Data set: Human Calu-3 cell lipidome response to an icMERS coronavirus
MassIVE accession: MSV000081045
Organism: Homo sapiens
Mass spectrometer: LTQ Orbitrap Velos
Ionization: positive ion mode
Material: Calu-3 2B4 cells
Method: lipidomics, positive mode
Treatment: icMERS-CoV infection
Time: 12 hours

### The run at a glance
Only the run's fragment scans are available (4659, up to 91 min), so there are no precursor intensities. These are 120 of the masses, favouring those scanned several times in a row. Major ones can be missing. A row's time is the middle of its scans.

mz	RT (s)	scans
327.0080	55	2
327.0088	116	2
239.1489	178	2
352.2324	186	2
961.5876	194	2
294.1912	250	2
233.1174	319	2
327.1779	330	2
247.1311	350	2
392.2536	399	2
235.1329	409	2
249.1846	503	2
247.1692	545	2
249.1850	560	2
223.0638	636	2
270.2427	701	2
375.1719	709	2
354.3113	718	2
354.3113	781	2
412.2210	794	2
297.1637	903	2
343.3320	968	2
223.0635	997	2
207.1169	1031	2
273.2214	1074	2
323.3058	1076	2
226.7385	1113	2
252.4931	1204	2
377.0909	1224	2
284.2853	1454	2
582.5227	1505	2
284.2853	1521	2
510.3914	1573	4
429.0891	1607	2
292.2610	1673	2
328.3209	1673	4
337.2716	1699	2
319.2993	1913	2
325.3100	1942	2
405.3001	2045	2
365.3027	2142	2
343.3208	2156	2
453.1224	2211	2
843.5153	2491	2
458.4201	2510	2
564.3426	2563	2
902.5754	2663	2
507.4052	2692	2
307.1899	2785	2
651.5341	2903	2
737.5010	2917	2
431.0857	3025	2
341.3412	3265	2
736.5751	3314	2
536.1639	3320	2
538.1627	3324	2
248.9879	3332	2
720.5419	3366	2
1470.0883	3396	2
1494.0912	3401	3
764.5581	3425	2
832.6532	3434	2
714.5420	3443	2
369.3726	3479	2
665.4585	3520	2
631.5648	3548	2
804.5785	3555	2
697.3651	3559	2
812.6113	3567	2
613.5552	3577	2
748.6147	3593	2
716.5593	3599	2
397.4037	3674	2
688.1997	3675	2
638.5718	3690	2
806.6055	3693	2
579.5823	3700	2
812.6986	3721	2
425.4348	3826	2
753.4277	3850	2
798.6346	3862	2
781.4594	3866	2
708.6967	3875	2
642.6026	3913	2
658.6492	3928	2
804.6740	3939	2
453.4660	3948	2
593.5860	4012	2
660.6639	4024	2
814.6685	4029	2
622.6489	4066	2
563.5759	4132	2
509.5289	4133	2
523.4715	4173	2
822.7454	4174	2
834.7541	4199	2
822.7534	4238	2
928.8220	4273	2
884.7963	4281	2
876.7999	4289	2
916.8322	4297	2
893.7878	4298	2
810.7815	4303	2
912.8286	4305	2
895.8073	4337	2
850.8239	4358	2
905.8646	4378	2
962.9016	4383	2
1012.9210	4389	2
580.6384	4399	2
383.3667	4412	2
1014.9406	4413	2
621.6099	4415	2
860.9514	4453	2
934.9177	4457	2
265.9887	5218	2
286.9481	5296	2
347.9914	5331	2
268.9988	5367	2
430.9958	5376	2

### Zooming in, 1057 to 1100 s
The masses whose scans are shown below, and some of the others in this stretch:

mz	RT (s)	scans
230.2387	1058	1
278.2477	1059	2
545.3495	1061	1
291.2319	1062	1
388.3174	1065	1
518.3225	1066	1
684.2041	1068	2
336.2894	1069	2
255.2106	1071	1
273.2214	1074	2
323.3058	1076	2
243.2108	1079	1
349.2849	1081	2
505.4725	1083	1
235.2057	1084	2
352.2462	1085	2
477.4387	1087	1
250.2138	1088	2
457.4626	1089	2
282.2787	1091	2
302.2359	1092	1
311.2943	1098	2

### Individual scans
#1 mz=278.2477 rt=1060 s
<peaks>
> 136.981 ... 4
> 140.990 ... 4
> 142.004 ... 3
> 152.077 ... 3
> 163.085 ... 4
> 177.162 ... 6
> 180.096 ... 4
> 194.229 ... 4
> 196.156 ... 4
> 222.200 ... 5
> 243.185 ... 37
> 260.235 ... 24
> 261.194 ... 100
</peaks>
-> Ion formula C18H32NO+; adduct and structure open. This scan alone may not settle the call. Much of the strong signal is not assigned to this ion.

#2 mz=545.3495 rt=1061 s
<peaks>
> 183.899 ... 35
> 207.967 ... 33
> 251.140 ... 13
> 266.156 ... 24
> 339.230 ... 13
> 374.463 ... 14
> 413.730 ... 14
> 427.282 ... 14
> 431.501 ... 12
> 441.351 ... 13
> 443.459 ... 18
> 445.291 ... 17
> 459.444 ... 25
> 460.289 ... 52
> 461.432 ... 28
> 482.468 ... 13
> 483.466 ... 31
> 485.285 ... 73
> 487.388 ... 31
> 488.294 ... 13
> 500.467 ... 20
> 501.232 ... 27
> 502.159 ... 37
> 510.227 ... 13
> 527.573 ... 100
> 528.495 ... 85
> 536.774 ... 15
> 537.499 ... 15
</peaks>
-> Best ion formula, uncertain: C31H50N2O4P+. This ion alone may not settle the call. Much of the strong signal is not assigned to this ion.

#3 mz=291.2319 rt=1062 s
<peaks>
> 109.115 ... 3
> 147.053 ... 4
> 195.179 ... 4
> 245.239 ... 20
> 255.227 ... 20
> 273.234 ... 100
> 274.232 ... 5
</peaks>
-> Ion formula C19H31O2+; adduct and structure open. This scan alone may not settle the call. Much of the strong signal is not assigned to this ion.

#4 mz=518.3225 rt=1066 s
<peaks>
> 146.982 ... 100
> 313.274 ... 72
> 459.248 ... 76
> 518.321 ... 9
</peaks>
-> Tentatively the lipid LPC 16:0 (C24H50NO7P, [M+Na]+). (p = 0.64).
Peak assignments: 518.321 C24H50NNaO7P+ precursor; 459.248 C21H41NaO7P+ (loss of C3H9N); 313.274 C19H37O3+; 146.982 C2H5NaO4P+

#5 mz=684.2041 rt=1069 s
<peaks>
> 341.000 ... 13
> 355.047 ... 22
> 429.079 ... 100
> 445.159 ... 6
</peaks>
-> Reads as siloxane background ion. This scan alone may not settle the call. (p = 0.93)

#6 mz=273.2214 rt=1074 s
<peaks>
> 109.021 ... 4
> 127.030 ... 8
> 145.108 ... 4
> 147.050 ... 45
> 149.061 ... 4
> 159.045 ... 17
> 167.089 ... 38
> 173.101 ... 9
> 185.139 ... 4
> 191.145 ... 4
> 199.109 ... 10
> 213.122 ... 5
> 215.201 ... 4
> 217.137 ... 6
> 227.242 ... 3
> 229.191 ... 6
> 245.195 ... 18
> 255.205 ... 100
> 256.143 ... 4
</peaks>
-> Ion formula C19H29O+; adduct and structure open. This scan alone may not settle the call. Much of the strong signal is not assigned to this ion.

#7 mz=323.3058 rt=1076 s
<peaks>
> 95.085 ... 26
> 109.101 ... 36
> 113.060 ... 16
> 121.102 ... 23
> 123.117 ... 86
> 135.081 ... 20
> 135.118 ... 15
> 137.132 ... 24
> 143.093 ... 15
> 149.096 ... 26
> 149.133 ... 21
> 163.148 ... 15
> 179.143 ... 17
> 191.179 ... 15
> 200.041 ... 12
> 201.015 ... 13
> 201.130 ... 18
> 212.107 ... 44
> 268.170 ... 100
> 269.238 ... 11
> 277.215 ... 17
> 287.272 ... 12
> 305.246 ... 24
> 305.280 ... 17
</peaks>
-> Best ion formula, uncertain: C20H39N2O+. This ion alone may not settle the call. (p = 0.69).
Peak assignments: 191.179 C14H23+; 179.143 C12H19O+; 163.148 C12H19+; 149.133 C11H17+; 149.096 C10H13O+; 137.132 C10H17+; 135.118 C10H15+; 135.081 C9H11O+; 123.117 C9H15+; 121.102 C9H13+; 109.101 C8H13+; 95.085 C7H11+

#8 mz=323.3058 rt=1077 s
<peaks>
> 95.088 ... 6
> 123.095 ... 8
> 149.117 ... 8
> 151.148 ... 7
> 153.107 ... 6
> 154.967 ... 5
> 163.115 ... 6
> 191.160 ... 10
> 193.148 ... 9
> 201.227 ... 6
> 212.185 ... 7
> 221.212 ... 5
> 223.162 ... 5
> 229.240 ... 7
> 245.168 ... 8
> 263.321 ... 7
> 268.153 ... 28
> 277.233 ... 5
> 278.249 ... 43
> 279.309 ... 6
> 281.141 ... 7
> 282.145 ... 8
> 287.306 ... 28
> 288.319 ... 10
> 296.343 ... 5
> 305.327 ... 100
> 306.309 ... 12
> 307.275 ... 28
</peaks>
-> Losses from the precursor: C2H7N to 278.249. By mass alone: 151.148 C11H19+.

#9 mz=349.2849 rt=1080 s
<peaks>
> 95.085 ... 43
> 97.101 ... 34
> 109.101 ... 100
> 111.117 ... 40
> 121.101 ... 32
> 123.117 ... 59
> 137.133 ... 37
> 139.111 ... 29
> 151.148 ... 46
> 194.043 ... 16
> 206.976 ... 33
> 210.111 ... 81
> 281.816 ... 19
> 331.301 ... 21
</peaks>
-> Best ion formula, uncertain: C21H37N2O2+. (p = 0.79).
Peak assignments: 151.148 C11H19+; 139.111 C9H15O+; 137.133 C10H17+; 123.117 C9H15+; 121.101 C9H13+; 111.117 C8H15+; 109.101 C8H13+; 97.101 C7H13+; 95.085 C7H11+

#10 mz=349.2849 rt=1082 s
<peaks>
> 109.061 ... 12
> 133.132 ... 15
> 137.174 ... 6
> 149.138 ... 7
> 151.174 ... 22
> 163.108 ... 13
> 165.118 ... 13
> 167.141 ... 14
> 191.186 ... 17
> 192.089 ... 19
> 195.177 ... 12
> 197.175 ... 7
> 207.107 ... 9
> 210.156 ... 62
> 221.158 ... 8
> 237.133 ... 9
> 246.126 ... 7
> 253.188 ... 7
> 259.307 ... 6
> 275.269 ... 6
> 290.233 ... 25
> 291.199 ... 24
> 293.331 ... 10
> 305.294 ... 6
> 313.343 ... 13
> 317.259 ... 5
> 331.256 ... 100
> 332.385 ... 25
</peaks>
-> Best ion formula, uncertain: C21H37N2O2+. This scan alone may not settle the call.

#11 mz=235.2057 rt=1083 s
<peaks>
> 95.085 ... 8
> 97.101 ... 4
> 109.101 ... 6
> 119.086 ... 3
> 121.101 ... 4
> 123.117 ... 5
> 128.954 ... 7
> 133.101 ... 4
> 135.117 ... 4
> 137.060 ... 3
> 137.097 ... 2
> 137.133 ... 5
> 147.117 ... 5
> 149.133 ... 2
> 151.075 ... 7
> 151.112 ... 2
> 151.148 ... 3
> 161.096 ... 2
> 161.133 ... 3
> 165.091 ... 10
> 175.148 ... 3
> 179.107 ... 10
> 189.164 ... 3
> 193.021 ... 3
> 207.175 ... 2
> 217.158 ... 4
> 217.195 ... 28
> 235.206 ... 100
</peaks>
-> Ion formula C16H27O+; adduct and structure open. (p = 0.99).
Structure candidates for C16H26O [M+H]+, most likely first: C=C1CCC2OC2(C)CCCC2C1CC2(C)C (0.14); C=C1C(C)CC2OC2(C)CCC2C1CC2(C)C (0.03); something else (0.83)
Peak assignments: 235.206 C16H27O+ precursor; 217.195 C16H25+ (loss of H2O); 207.175 C14H23O+ (loss of C2H4); 189.164 C14H21+ (loss of C2H6O); 175.148 C13H19+ (loss of C3H8O); 161.133 C12H17+ (loss of C4H10O); 151.148 C11H19+ (loss of C5H8O); 151.112 C10H15O+ (loss of C6H12); 149.133 C11H17+ (loss of C5H10O); 147.117 C11H15+ (loss of C5H12O); 137.133 C10H17+ (loss of C6H10O); 137.097 C9H13O+ (loss of C7H14); 135.117 C10H15+; 133.101 C10H13+; 123.117 C9H15+; 121.101 C9H13+; 119.086 C9H11+; 109.101 C8H13+; 97.101 C7H13+; 95.085 C7H11+

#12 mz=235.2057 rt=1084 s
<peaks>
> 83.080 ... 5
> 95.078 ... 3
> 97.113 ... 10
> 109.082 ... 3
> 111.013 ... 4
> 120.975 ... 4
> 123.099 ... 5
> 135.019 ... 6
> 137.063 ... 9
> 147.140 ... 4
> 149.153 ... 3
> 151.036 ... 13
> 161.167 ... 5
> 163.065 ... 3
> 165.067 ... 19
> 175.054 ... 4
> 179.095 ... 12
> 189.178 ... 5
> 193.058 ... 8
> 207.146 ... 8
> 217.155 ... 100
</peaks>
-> Ion formula C16H27O+; adduct and structure open. This scan alone may not settle the call. Much of the strong signal is not assigned to this ion.

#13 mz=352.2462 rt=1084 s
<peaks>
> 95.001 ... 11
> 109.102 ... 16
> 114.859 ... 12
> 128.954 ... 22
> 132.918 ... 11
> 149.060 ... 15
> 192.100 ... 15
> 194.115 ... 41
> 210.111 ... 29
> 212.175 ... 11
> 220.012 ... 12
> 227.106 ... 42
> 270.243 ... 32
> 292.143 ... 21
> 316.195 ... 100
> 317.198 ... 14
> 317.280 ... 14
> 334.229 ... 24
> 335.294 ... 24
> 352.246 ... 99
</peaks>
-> Best ion formula, uncertain: C18H35NNaO4+. This scan alone may not settle the call.

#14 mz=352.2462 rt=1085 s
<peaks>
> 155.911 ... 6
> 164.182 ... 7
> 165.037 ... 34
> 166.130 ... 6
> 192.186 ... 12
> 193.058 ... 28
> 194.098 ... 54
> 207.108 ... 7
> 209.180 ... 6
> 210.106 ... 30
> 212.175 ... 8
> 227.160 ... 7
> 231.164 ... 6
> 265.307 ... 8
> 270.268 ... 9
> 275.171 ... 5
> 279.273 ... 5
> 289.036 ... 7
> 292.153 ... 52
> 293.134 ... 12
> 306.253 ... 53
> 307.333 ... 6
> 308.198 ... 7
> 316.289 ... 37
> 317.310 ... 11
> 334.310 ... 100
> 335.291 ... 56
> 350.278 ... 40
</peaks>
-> Best ion formula, uncertain: C18H35NNaO4+. This scan alone may not settle the call. Much of the strong signal is not assigned to this ion.

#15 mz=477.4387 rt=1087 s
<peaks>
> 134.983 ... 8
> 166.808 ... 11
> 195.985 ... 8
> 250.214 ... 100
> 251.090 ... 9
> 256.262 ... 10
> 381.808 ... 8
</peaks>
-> Best ion formula, uncertain: C28H58N2NaO2+. This ion alone may not settle the call. (p = 0.74).
Peak assignments: 250.214 C14H29NNaO+

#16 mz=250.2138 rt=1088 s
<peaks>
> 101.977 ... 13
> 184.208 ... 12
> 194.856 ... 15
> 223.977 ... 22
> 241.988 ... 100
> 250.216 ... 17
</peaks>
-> Best ion formula, uncertain: C14H29NNaO+. This ion alone may not settle the call. Much of the strong signal is not assigned to this ion.

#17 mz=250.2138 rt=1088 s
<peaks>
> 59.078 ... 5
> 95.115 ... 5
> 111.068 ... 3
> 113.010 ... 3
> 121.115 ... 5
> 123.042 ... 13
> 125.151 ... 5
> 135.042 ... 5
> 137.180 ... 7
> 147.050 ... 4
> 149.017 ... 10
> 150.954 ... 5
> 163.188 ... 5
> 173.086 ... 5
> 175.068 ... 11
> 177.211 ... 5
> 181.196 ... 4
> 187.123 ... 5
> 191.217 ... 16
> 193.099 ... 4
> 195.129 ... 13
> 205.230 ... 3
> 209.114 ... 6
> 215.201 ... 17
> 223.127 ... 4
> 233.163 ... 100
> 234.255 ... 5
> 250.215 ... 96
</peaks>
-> Best ion formula, uncertain: C14H29NNaO+. This ion alone may not settle the call. Much of the strong signal is not assigned to this ion.

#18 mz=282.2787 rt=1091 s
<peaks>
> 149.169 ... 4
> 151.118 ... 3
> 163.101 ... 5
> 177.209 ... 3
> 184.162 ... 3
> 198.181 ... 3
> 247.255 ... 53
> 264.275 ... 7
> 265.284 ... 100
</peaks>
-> Best ion formula, uncertain: C18H36NO+. Much of the strong signal is not assigned to this ion.

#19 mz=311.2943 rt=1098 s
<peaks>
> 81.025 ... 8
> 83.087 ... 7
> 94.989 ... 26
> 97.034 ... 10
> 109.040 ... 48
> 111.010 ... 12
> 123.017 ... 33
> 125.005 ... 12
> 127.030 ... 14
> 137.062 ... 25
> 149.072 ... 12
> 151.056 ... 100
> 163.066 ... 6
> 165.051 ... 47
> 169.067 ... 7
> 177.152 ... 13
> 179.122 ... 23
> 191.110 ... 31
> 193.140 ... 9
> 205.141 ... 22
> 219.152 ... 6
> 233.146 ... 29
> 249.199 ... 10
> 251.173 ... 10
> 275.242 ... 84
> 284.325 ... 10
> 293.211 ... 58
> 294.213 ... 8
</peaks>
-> Best ion formula, uncertain: C20H39O2+. Much of the strong signal is not assigned to this ion.

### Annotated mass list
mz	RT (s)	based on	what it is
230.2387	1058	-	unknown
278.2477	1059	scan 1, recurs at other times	probably C18H32NO+ (the spectrum may be mixed) (perhaps background, or a peak's tail)
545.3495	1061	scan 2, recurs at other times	tentatively C31H50N2O4P+ (the spectrum may be mixed) (perhaps background, or a peak's tail)
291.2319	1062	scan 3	probably C19H31O2+ (the spectrum may be mixed)
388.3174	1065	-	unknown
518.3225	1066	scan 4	tentatively LPC 16:0, C24H50NO7P [M+Na]+
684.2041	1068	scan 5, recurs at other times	probably a siloxane background ion (perhaps background, or a peak's tail)
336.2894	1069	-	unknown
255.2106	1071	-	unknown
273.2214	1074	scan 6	probably C19H29O+ (the spectrum may be mixed)
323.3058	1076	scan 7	tentatively C20H39N2O+
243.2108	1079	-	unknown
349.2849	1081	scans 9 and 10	tentatively C21H37N2O2+
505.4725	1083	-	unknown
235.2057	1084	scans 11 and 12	C16H27O+
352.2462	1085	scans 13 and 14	tentatively C18H35NNaO4+
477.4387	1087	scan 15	tentatively C28H58N2NaO2+
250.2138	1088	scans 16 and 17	tentatively C14H29NNaO+ (the spectrum may be mixed)
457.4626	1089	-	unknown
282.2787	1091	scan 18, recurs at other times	tentatively C18H36NO+ (the spectrum may be mixed) (perhaps background, or a peak's tail)
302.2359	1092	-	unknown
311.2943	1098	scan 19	tentatively C20H39O2+ (the spectrum may be mixed)